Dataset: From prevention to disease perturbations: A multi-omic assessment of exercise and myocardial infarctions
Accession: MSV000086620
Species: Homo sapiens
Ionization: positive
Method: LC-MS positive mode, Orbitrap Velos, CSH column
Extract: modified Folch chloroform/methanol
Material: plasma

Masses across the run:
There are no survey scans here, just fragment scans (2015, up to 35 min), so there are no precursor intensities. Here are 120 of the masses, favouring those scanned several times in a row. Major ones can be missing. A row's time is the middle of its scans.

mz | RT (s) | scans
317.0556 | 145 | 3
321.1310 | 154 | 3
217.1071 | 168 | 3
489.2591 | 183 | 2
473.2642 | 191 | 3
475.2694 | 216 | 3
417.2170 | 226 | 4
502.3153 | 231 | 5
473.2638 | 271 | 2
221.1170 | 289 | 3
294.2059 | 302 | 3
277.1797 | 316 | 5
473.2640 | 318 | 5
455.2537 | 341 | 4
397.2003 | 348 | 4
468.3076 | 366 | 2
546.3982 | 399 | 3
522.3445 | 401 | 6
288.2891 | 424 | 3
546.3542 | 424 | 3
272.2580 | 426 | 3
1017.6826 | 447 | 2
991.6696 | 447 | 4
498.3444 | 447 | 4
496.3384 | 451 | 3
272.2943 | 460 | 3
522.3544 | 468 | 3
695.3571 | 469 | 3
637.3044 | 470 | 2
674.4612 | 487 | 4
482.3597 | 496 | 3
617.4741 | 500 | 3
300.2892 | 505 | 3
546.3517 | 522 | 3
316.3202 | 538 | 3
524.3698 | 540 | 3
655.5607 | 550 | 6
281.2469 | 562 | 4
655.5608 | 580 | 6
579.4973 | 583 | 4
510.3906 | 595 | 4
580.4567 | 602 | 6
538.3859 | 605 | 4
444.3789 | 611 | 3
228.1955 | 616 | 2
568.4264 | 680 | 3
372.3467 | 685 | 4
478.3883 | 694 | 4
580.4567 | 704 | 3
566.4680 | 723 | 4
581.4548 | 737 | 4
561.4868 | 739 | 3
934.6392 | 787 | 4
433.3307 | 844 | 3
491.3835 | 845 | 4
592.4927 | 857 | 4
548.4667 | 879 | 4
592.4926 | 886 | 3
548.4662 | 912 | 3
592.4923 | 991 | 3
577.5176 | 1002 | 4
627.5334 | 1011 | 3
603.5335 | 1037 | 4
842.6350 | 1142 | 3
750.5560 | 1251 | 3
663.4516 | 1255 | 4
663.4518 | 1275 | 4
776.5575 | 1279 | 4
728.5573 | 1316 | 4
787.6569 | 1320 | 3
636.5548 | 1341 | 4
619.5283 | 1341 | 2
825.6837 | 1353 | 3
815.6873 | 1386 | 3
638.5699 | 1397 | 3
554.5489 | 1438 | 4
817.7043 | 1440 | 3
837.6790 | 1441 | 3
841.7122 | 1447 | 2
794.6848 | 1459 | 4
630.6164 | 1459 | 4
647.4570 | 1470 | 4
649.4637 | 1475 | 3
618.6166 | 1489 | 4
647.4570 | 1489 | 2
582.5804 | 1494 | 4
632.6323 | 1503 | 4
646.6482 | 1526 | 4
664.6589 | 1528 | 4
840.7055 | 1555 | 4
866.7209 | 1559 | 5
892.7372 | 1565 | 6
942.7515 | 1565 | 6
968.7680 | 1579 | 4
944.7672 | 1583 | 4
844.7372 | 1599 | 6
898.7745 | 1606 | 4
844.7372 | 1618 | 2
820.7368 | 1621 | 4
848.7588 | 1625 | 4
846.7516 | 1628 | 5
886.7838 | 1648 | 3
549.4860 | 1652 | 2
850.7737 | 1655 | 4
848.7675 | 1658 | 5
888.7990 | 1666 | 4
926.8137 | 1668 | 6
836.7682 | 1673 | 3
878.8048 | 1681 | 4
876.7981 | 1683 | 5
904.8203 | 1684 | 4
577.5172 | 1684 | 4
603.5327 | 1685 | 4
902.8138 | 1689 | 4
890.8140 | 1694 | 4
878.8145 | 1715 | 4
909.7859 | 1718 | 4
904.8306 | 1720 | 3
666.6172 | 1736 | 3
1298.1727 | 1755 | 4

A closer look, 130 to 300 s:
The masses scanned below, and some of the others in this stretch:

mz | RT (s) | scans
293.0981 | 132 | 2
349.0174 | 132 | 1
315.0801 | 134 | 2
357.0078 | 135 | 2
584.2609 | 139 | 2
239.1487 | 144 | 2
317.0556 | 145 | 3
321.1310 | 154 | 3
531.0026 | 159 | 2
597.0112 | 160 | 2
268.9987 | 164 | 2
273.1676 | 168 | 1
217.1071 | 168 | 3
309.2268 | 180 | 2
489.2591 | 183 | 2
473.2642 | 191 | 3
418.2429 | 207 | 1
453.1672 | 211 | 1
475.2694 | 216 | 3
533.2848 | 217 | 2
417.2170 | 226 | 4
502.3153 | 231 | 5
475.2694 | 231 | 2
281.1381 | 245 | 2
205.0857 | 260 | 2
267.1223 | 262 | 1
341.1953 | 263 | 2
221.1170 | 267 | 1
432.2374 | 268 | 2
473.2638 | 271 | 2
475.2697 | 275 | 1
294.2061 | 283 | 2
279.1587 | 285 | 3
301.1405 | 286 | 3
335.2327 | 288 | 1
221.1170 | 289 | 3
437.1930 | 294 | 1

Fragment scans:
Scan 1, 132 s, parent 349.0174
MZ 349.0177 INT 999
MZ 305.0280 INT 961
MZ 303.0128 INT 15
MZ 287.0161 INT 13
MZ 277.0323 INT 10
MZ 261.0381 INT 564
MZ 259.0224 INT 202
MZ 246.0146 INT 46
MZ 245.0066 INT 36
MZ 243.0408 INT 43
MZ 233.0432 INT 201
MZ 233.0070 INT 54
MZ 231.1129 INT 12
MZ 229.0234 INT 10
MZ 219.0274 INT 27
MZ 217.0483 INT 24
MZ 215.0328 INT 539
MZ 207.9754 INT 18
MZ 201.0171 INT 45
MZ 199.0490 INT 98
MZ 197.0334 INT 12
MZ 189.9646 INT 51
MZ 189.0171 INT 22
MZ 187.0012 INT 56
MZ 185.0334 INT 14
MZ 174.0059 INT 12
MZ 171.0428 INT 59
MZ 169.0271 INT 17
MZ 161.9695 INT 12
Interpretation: Tentative formulas, best first: C9H10N4O9P+, score 0.29. Precursor loses CO2 to 305.0280.

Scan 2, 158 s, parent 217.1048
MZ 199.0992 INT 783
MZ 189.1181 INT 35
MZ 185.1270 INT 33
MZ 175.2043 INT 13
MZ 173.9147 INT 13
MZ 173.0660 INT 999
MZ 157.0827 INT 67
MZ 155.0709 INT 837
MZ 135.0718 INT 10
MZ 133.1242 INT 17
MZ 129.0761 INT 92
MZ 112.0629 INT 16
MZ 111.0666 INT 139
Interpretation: Low-mass fragments fit 111.0666 C4H7N4+.

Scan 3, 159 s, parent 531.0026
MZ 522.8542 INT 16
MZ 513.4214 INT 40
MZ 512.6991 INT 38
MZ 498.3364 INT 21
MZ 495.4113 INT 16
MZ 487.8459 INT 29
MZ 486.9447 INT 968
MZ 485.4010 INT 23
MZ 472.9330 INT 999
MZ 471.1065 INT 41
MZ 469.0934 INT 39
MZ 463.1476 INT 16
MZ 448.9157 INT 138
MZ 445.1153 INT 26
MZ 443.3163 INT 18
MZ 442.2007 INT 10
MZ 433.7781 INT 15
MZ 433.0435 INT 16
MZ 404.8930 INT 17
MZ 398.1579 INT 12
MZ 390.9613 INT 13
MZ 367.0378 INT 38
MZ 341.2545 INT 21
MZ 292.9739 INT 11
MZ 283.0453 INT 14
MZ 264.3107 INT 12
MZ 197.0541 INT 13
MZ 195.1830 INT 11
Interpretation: Likely inorganic or metal-containing ion. This scan alone may not settle the call.

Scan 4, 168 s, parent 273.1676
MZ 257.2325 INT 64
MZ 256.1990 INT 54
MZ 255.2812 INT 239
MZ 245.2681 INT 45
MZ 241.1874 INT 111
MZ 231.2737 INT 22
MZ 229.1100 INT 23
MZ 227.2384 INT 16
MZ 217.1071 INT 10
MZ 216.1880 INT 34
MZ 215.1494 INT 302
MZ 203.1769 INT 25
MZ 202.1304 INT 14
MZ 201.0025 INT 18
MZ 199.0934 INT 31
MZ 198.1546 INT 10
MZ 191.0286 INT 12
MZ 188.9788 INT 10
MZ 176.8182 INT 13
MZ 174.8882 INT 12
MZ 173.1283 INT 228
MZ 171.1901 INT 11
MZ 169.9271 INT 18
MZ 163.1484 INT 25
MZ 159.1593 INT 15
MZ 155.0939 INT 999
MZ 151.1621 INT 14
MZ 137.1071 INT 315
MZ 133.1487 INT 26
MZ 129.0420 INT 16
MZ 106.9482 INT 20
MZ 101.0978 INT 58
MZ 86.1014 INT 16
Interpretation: Low-mass fragments fit 137.1071 C8H13N2+.

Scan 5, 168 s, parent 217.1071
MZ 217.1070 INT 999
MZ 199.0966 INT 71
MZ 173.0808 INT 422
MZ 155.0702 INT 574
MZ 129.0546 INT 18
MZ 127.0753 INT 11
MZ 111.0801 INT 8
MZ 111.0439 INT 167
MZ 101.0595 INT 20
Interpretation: Ion C10H17O5+; neutral C10H16O5, RDBE 3; structure open.
Peaks:
  m/z 111.0439 C6H7O2+
  m/z 155.0702 C8H11O3+
  m/z 173.0808 C8H13O4+
  m/z 199.0966 C10H15O4+
  m/z 217.1070 C10H17O5+ precursor

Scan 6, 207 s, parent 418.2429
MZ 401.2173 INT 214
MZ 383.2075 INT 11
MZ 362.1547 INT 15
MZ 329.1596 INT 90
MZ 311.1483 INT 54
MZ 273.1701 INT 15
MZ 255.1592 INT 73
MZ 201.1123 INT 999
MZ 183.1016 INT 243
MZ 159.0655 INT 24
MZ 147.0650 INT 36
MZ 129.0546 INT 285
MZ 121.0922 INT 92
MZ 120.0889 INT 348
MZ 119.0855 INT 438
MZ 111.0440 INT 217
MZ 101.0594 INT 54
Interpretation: Ion formula C20H36NO8+; adduct and structure open.
Peaks:
  m/z 101.0594 C5H9O2+
  m/z 111.0440 C6H7O2+
  m/z 119.0855 C9H11+
  m/z 129.0546 C6H9O3+
  m/z 183.1016 C10H15O3+
  m/z 201.1123 C10H17O4+
  m/z 255.1592 C14H23O4+
  m/z 329.1596 C16H25O7+
  m/z 401.2173 C20H33O8+

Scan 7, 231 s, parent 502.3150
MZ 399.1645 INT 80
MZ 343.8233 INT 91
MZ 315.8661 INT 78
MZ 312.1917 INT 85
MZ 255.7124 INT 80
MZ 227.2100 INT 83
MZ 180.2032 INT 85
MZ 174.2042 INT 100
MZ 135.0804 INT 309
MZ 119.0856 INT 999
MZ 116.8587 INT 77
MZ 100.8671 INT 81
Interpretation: Tentative formulas, best first: C29H44NO6+, score 0.27. Low-mass fragments fit 135.0804 C9H11O+, 119.0856 C9H11+.

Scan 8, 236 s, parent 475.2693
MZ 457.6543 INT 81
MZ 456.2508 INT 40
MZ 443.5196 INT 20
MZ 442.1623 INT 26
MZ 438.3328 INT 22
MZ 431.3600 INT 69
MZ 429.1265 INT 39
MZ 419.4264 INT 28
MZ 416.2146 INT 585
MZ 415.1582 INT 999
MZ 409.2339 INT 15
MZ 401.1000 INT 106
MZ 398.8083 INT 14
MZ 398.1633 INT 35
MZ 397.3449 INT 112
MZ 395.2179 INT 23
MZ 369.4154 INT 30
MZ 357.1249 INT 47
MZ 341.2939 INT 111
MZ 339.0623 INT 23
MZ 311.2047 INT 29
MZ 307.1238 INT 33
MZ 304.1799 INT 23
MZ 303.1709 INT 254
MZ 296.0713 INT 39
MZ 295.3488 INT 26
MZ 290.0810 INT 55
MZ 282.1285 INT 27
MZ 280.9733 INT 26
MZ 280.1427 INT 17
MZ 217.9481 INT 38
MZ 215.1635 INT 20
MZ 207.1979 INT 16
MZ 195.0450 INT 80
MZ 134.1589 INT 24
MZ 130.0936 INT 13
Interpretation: Best ion formula, uncertain: C28H35N4O3+. This scan alone may not settle the call. Much of the strong signal is not assigned to this ion.

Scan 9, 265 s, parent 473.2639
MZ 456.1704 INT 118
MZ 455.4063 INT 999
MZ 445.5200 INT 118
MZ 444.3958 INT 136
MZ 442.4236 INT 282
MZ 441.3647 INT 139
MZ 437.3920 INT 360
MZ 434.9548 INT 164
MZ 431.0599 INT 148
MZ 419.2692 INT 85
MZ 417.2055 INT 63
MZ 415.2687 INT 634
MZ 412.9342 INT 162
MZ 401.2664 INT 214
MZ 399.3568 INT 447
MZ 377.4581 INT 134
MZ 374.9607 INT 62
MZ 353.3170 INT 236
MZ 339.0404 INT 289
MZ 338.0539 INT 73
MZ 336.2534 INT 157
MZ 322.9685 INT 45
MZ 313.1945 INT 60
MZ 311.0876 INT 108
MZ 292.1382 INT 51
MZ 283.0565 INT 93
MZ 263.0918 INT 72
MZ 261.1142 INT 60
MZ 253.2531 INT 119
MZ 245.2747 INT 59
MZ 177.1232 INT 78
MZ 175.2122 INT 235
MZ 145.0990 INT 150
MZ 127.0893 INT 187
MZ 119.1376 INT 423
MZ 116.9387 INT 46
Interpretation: Best ion formula, uncertain: C26H37N2O6+. This scan alone may not settle the call. Much of the strong signal is not assigned to this ion.

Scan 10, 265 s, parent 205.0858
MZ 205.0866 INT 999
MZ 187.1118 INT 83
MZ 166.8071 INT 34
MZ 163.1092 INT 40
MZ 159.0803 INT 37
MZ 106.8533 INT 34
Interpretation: Ion formula C12H13O3+; adduct and structure open. This scan alone may not settle the call.

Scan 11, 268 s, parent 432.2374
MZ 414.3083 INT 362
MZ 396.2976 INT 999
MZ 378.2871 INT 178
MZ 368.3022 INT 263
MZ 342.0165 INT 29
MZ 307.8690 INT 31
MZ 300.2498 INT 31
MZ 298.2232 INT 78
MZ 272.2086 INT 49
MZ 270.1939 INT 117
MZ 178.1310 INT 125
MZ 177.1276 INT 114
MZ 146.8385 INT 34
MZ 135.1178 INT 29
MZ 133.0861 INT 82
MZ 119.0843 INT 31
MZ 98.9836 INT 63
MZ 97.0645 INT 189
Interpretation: Low-mass fragments fit 133.0861 C6H13O3+, 97.0645 C6H9O+.

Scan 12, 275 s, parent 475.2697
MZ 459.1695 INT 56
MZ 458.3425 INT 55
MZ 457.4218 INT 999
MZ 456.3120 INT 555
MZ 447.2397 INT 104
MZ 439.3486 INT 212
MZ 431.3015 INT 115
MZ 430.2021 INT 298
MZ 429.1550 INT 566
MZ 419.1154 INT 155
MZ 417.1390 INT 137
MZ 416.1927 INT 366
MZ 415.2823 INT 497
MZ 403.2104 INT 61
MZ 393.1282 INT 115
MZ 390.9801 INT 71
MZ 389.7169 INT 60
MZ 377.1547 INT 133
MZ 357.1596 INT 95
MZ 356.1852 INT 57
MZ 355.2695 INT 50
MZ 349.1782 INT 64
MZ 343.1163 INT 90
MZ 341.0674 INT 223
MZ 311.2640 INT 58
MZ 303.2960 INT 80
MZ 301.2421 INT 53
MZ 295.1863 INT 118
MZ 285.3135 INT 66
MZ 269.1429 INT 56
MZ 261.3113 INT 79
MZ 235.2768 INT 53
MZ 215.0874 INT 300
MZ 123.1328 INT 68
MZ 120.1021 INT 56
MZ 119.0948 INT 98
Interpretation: Precursor loses C2H4 to 447.2397. Low-mass fragments fit 120.1021 C5H14NO2+.

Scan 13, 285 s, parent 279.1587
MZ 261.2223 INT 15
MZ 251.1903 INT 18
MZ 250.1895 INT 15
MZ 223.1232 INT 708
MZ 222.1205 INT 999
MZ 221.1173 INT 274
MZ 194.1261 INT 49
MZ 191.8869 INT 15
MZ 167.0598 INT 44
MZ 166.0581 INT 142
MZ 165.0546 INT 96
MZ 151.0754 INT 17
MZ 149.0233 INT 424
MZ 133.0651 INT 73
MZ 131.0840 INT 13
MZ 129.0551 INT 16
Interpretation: C16H23O4+; most likely C16H22O4 as [M+H]+. No structure assigned.

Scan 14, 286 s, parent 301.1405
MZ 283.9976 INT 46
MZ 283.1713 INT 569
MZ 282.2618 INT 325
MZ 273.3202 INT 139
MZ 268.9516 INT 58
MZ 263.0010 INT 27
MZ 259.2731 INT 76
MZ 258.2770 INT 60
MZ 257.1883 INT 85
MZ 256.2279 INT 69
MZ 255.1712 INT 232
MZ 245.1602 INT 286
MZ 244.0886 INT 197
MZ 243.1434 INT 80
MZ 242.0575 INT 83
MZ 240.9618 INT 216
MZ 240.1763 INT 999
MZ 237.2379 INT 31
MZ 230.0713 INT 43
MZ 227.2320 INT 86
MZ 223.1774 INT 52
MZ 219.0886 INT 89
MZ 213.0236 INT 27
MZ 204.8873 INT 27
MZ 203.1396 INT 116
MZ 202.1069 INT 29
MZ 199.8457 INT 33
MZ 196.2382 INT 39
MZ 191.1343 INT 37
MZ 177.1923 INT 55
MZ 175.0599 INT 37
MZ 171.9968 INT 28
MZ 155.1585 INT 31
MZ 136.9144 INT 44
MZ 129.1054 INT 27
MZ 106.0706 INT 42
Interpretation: Best ion formula, uncertain: C16H22NaO4+. Much of the strong signal is not assigned to this ion.

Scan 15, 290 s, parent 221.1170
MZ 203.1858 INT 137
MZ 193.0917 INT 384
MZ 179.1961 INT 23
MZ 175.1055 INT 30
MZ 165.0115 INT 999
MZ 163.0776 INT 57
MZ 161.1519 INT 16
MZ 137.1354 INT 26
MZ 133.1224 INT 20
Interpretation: Ion formula C13H17O3+; adduct and structure open. This scan alone may not settle the call. Much of the strong signal is not assigned to this ion.

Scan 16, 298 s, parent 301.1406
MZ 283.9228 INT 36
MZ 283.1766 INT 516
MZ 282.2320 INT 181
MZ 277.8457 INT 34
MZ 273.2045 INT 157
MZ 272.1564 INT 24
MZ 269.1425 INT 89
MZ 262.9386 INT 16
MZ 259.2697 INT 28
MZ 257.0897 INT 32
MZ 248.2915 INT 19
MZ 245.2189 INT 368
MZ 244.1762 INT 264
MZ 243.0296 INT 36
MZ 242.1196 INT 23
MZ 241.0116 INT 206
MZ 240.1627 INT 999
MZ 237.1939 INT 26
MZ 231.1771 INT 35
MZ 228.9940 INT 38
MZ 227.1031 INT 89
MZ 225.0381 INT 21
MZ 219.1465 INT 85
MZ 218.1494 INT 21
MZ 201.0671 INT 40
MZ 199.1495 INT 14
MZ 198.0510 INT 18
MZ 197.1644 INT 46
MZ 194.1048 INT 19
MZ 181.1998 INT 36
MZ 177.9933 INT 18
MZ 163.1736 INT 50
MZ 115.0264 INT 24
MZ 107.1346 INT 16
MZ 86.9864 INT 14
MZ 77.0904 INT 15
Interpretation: Best ion formula, uncertain: C16H22NaO4+. This ion alone may not settle the call. Much of the strong signal is not assigned to this ion.

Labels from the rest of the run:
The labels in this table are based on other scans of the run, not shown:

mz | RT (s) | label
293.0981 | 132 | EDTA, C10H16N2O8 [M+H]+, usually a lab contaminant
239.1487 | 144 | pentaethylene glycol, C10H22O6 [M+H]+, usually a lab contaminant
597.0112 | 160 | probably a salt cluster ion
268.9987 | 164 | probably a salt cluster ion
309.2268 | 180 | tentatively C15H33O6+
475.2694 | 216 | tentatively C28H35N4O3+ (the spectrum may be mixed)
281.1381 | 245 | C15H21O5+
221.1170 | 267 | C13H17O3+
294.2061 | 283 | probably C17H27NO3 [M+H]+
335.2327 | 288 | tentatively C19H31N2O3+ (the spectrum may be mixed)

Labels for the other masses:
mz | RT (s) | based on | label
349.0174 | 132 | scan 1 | unknown
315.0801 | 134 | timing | probably [M+Na]+ of the molecule that gives 293.0981 (EDTA), usually a lab contaminant
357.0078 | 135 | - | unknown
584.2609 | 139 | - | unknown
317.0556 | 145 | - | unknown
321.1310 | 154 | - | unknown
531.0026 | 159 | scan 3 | probably an inorganic or metal-containing ion
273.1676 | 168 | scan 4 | unknown
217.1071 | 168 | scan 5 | C10H17O5+
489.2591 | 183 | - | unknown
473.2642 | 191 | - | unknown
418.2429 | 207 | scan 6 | C20H36NO8+
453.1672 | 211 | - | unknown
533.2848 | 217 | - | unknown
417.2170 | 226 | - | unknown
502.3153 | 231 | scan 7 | unknown
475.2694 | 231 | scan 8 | tentatively C28H35N4O3+ (the spectrum may be mixed)
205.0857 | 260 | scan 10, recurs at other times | probably C12H13O3+ (perhaps background, or a peak's tail)
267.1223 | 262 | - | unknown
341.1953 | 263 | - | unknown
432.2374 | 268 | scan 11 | unknown
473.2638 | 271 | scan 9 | tentatively C26H37N2O6+ (the spectrum may be mixed)
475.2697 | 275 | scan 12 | unknown
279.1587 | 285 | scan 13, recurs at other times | probably C16H22O4 [M+H]+ (perhaps background, or a peak's tail)
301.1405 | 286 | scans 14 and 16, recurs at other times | tentatively C16H22NaO4+ (the spectrum may be mixed) (perhaps background, or a peak's tail)
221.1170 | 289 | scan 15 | probably C13H17O3+ (the spectrum may be mixed)
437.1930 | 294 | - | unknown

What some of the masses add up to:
- At 132 s, 2 masses probably come from one molecule, EDTA (C10H16N2O8), usually a lab contaminant: 293.0981 [M+H]+ and 315.0801 [M+Na]+.